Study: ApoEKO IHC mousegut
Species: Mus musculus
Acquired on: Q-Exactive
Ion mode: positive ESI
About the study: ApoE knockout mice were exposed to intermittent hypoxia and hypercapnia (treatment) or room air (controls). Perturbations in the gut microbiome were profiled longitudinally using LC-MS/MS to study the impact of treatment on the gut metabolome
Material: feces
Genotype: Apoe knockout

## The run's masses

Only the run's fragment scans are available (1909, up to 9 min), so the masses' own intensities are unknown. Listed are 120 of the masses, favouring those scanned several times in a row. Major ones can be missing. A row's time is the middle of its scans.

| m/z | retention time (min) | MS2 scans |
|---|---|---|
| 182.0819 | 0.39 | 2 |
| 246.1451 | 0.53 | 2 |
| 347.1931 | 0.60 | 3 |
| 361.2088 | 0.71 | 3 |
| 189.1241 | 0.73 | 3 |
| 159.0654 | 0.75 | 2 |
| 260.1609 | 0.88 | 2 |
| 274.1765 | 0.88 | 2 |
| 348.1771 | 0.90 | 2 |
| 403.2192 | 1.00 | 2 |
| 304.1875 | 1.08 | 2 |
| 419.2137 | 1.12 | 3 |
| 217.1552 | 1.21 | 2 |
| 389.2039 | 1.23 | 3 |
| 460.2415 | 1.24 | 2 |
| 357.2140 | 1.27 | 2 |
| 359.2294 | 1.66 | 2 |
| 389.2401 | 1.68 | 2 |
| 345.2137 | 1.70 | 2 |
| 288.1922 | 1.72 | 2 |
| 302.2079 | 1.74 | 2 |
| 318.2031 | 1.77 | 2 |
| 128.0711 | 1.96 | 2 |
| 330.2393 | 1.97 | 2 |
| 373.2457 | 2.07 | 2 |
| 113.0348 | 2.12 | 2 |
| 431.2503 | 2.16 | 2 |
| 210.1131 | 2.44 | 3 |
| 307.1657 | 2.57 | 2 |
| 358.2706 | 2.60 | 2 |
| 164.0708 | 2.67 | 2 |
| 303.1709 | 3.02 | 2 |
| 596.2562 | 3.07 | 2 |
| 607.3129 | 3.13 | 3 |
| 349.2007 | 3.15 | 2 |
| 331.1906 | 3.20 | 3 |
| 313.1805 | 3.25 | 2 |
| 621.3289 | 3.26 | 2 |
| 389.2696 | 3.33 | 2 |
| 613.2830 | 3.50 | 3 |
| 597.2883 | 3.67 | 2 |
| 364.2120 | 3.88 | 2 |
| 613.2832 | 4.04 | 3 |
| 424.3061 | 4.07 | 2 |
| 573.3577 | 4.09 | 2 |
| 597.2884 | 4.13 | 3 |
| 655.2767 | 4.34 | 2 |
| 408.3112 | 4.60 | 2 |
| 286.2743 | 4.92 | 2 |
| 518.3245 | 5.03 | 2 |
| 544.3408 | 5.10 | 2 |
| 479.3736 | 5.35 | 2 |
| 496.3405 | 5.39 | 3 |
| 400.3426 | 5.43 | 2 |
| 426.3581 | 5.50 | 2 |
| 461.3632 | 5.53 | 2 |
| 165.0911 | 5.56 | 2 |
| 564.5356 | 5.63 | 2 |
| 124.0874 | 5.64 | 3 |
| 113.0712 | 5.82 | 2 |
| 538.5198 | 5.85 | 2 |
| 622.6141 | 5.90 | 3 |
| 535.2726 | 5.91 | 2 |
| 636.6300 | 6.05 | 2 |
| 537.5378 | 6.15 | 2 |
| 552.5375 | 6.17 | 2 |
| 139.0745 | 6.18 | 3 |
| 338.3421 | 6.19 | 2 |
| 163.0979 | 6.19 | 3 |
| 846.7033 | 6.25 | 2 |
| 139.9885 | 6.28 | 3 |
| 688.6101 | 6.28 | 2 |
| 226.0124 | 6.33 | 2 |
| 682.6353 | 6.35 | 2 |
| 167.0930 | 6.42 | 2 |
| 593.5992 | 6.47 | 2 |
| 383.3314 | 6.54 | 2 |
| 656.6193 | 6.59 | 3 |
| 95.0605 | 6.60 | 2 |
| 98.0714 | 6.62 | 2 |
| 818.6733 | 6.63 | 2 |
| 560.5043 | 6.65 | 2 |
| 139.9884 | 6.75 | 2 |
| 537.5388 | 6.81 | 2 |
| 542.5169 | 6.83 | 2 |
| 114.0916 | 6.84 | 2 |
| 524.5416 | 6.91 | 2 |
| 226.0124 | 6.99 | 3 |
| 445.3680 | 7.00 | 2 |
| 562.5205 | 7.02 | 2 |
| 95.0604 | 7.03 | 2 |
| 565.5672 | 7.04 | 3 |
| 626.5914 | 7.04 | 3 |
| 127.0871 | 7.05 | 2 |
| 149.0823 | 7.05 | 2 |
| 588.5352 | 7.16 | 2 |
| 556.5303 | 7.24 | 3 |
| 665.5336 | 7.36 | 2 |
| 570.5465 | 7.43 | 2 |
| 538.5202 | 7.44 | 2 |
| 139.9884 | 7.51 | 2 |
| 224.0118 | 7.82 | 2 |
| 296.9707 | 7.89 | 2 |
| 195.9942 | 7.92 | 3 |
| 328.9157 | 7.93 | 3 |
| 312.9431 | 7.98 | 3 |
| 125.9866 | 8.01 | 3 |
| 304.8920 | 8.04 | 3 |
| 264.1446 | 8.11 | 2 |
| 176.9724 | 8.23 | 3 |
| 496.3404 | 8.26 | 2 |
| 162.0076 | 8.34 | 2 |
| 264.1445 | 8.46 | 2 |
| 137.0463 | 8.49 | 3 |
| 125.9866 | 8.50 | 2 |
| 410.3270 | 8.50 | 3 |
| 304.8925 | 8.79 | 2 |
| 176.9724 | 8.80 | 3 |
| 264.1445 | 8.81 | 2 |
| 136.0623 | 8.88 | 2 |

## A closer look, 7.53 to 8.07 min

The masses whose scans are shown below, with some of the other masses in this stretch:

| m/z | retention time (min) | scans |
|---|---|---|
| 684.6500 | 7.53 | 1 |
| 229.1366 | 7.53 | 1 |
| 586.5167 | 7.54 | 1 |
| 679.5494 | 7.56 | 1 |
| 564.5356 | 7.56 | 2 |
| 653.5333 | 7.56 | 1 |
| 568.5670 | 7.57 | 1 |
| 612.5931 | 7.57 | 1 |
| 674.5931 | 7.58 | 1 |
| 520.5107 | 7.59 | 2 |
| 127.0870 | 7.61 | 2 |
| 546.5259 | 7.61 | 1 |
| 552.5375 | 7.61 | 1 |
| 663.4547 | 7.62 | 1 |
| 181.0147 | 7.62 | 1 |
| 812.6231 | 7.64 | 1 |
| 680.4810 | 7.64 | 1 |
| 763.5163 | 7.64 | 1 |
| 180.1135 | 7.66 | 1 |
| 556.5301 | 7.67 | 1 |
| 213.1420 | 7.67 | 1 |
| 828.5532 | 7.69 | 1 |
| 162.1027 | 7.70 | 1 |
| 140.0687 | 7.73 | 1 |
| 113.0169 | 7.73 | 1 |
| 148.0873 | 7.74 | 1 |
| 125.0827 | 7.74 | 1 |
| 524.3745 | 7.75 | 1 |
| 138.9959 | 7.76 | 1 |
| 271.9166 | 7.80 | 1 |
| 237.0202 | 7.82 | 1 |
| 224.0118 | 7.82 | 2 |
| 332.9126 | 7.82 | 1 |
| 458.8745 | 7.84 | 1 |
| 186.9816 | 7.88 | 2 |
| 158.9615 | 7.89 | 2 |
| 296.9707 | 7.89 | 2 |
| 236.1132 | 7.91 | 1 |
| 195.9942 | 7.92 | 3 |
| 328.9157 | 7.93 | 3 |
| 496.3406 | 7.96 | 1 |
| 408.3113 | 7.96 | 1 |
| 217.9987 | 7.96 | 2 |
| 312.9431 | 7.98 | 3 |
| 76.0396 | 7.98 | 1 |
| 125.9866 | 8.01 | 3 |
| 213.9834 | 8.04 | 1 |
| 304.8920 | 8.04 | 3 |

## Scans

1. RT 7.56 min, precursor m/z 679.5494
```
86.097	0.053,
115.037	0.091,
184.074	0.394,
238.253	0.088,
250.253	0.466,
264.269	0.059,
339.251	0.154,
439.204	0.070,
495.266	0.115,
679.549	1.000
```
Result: Small ions: 86.097 C5H12N+.

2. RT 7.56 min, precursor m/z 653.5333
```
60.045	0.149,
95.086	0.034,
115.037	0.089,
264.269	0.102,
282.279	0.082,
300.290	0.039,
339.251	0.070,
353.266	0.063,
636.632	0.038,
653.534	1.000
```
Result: Small ions: 95.086 C7H11+, 60.045 C2H6NO+.

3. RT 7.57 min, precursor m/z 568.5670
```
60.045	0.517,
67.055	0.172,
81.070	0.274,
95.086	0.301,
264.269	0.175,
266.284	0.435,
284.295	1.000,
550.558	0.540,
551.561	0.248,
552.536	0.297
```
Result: Probably Cer 36:0;O2, C36H73NO3, as [M+H]+. Confidence 0.79.
Peak assignments: 60.045: C2H6NO+; 67.055: C5H7+; 81.070: C6H9+; 95.086: C7H11+; 264.269: C18H34N+; 266.284: C18H36N+; 284.295: C18H38NO+; 550.558: C36H72NO2+ (H2O lost); 552.536: C35H70NO3+ (CH4 lost)

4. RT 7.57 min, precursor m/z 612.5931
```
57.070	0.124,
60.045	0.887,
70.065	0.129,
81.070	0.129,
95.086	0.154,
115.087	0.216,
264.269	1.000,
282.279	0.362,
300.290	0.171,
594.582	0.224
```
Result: Tentatively the lipid Cer 38:0;O3 (C38H77NO4, [M+H]+). Confidence 0.67.
Peak assignments: 57.070: C4H9+; 60.045: C2H6NO+; 70.065: C4H8N+; 81.070: C6H9+; 95.086: C7H11+; 264.269: C18H34N+; 282.279: C18H36NO+; 300.290: C18H38NO2+; 594.582: C38H76NO3+ (H2O lost)

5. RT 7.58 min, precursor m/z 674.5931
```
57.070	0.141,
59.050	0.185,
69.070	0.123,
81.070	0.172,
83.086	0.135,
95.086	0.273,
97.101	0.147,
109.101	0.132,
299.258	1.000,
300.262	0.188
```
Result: Ion formula probably C39H80NO7+.
Peak assignments: 57.070: C4H9+; 59.050: C3H7O+; 69.070: C5H9+; 81.070: C6H9+; 83.086: C6H11+; 95.086: C7H11+; 97.101: C7H13+; 109.101: C8H13+; 299.258: C18H35O3+

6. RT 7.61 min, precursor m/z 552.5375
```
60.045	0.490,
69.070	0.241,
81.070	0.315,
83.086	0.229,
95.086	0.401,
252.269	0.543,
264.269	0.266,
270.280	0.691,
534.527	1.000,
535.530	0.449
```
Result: Tentatively the lipid Cer 35:1;O2 (C35H69NO3, [M+H]+). Confidence 0.55.
Peak assignments: 60.045: C2H6NO+; 69.070: C5H9+; 81.070: C6H9+; 83.086: C6H11+; 95.086: C7H11+; 252.269: C17H34N+; 264.269: C18H34N+; 270.280: C17H36NO+; 534.527: C35H68NO2+ (H2O lost)

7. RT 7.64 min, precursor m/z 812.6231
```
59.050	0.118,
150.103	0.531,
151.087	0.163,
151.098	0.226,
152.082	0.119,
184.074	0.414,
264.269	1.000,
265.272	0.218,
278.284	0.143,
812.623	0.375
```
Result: Small ions: 152.082 C7H10N3O+, 151.098 C7H11N4+, 151.087 C8H11N2O+, 150.103 C8H12N3+, 59.050 C3H7O+.

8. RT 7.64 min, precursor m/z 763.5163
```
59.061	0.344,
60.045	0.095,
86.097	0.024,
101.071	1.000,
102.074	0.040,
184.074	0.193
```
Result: Small ions: 101.071 C4H9N2O+, 60.045 C2H6NO+, 59.061 C2H7N2+.

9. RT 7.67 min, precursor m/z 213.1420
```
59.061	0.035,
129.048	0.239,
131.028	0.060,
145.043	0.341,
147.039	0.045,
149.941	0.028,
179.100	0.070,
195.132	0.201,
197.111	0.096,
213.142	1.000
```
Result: Neutral losses: H2O to 195.132. Small ions: 59.061 C2H7N2+.

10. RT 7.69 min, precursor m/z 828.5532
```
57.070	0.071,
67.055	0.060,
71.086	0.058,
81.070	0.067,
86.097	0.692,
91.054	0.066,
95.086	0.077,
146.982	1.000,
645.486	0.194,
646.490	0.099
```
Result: C46H80NNaO8P+; most likely C46H80NO8P as [M+Na]+. No structure assigned. Confidence 0.82. Class: Glycerophospholipids.
Peak assignments: 57.070: C4H9+; 67.055: C5H7+; 71.086: C5H11+; 81.070: C6H9+; 86.097: C5H12N+; 91.054: C7H7+; 95.086: C7H11+; 146.982: C2H5NaO4P+

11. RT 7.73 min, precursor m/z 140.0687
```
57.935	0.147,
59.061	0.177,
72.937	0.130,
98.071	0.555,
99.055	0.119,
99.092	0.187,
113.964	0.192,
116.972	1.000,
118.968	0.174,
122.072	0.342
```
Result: Small ions: 99.055 C4H7N2O+, 98.071 C4H8N3+, 59.061 C2H7N2+.

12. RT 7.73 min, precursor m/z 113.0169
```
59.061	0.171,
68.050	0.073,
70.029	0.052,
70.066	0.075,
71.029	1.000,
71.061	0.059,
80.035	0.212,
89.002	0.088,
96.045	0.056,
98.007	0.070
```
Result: No confident match or formula.

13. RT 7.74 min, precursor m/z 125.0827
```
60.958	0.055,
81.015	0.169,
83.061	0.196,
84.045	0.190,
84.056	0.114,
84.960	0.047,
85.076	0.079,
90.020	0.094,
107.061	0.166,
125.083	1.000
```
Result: Composition C5H9N4+; not identified further. A better scan would help confirm this.

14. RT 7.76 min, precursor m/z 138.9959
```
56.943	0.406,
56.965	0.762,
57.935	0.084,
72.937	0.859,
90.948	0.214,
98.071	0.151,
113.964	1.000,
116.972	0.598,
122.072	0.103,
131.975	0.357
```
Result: Reads as inorganic or metal-containing ion. Confidence 0.80.

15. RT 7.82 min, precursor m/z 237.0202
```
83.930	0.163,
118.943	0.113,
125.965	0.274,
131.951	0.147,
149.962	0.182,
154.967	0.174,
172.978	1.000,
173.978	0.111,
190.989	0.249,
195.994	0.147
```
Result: Reads as inorganic or metal-containing ion. Confidence 0.80.

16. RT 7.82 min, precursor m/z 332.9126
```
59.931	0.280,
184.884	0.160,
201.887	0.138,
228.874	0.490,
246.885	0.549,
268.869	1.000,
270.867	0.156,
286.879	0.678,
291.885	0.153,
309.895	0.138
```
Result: Reads as inorganic or metal-containing ion. Confidence 0.80.

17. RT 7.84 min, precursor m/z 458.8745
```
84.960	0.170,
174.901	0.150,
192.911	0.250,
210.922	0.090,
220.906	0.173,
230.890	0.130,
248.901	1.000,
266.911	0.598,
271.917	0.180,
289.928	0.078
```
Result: Reads as inorganic or metal-containing ion. Confidence 0.80.

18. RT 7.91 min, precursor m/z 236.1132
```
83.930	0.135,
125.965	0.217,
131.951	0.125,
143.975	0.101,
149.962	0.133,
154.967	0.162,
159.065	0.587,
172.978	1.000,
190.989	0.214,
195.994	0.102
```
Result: Composition C9H18NO6+; not identified further. Some main peaks are unassigned, so the spectrum may be mixed.

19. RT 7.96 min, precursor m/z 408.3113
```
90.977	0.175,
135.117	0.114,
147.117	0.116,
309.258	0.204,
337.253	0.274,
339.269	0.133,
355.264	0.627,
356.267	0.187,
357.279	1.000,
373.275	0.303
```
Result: Composition C24H42NO4+; not identified further. Confidence 1.00. Class: Steroids and steroid derivatives.
Peak assignments: 135.117: C10H15+; 147.117: C11H15+; 309.258: C23H33+; 337.253: C24H33O+; 355.264: C24H35O2+ (2 H2O + NH3 lost); 373.275: C24H37O3+ (H2O + NH3 lost)

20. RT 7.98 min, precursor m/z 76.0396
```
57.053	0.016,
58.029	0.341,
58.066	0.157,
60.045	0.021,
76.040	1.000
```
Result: Tentatively Glycine, NCC(=O)O (C2H5NO2, [M+H]+). Confidence 0.60. Class: Carboxylic acids and derivatives.
Peak assignments: 58.029: C2H4NO+ (H2O lost); 76.040: C2H6NO2+ (precursor)
Possible structures for C2H5NO2 [M+H]+ (probability): Glycine, NCC(=O)O: 0.60; something else: 0.40

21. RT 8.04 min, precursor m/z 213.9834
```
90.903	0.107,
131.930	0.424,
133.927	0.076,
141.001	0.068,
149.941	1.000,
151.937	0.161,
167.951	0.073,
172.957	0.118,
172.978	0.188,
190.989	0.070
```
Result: Reads as inorganic or metal-containing ion. Confidence 0.80.

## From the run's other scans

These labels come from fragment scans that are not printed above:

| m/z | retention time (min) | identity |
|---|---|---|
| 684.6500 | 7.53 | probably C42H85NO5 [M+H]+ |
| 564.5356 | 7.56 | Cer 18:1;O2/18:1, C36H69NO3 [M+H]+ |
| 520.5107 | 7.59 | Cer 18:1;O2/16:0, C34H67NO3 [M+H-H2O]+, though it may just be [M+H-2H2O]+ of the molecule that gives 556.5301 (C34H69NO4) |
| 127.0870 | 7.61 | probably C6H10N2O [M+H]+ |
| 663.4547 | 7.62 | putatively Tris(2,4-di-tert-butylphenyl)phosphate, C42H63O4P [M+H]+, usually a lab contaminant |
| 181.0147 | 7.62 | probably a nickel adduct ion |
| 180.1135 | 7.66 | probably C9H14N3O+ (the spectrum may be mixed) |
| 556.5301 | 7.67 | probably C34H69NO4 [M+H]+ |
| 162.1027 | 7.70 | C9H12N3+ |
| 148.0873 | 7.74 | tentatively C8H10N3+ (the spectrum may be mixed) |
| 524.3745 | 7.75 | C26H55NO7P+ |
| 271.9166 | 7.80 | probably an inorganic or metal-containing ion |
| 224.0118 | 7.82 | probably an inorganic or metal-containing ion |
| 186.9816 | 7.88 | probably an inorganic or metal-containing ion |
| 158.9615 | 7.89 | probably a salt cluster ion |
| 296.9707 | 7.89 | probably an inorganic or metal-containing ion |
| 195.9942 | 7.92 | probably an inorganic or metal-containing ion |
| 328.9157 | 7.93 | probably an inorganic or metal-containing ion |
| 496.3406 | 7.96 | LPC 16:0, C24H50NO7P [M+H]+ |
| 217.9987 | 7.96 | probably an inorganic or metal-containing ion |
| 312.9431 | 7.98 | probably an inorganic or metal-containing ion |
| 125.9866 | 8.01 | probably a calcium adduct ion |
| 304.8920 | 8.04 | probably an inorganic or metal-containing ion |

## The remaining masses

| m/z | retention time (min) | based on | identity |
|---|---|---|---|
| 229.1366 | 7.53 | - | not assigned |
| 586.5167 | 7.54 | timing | probably [M+Na]+ of the molecule that gives 564.5356 (Cer 18:1;O2/18:1) |
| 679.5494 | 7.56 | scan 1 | not assigned |
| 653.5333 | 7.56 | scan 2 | not assigned |
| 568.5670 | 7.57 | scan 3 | likely Cer 36:0;O2, C36H73NO3 [M+H]+ |
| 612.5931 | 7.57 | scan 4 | tentatively Cer 38:0;O3, C38H77NO4 [M+H]+ |
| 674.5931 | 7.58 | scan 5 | tentatively C39H80NO7+ |
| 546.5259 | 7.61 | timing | probably [M+H-H2O]+ of the molecule that gives 564.5356 (Cer 18:1;O2/18:1) |
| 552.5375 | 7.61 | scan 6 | tentatively Cer 35:1;O2, C35H69NO3 [M+H]+ |
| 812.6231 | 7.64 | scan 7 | not assigned |
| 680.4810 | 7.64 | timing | probably [M+NH4]+ of the molecule that gives 663.4547 (putatively Tris(2,4-di-tert-butylphenyl)phosphate), usually a lab contaminant |
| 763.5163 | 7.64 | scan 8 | not assigned |
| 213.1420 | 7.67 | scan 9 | not assigned |
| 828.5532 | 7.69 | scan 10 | probably C46H80NO8P [M+Na]+ |
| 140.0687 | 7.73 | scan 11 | not assigned |
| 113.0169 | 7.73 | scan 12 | not assigned |
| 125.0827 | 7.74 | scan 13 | probably C5H9N4+ |
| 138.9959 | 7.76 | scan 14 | probably an inorganic or metal-containing ion |
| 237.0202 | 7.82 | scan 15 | probably an inorganic or metal-containing ion |
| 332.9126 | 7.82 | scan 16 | probably an inorganic or metal-containing ion |
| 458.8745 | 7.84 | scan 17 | probably an inorganic or metal-containing ion |
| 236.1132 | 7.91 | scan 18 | probably C9H18NO6+ (the spectrum may be mixed) |
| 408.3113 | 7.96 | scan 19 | C24H42NO4+ |
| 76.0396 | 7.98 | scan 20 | tentatively Glycine, C2H5NO2 [M+H]+ |
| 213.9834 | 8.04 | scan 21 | probably an inorganic or metal-containing ion |

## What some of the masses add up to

- At 7.56 min, 3 masses probably come from one molecule, Cer 18:1;O2/18:1 (C36H69NO3): 564.5356 [M+H]+, 586.5167 [M+Na]+ and 546.5259 [M+H-H2O]+.
- At 7.62 min, 2 masses probably come from one molecule, putatively Tris(2,4-di-tert-butylphenyl)phosphate (C42H63O4P), usually a lab contaminant: 663.4547 [M+H]+ and 680.4810 [M+NH4]+.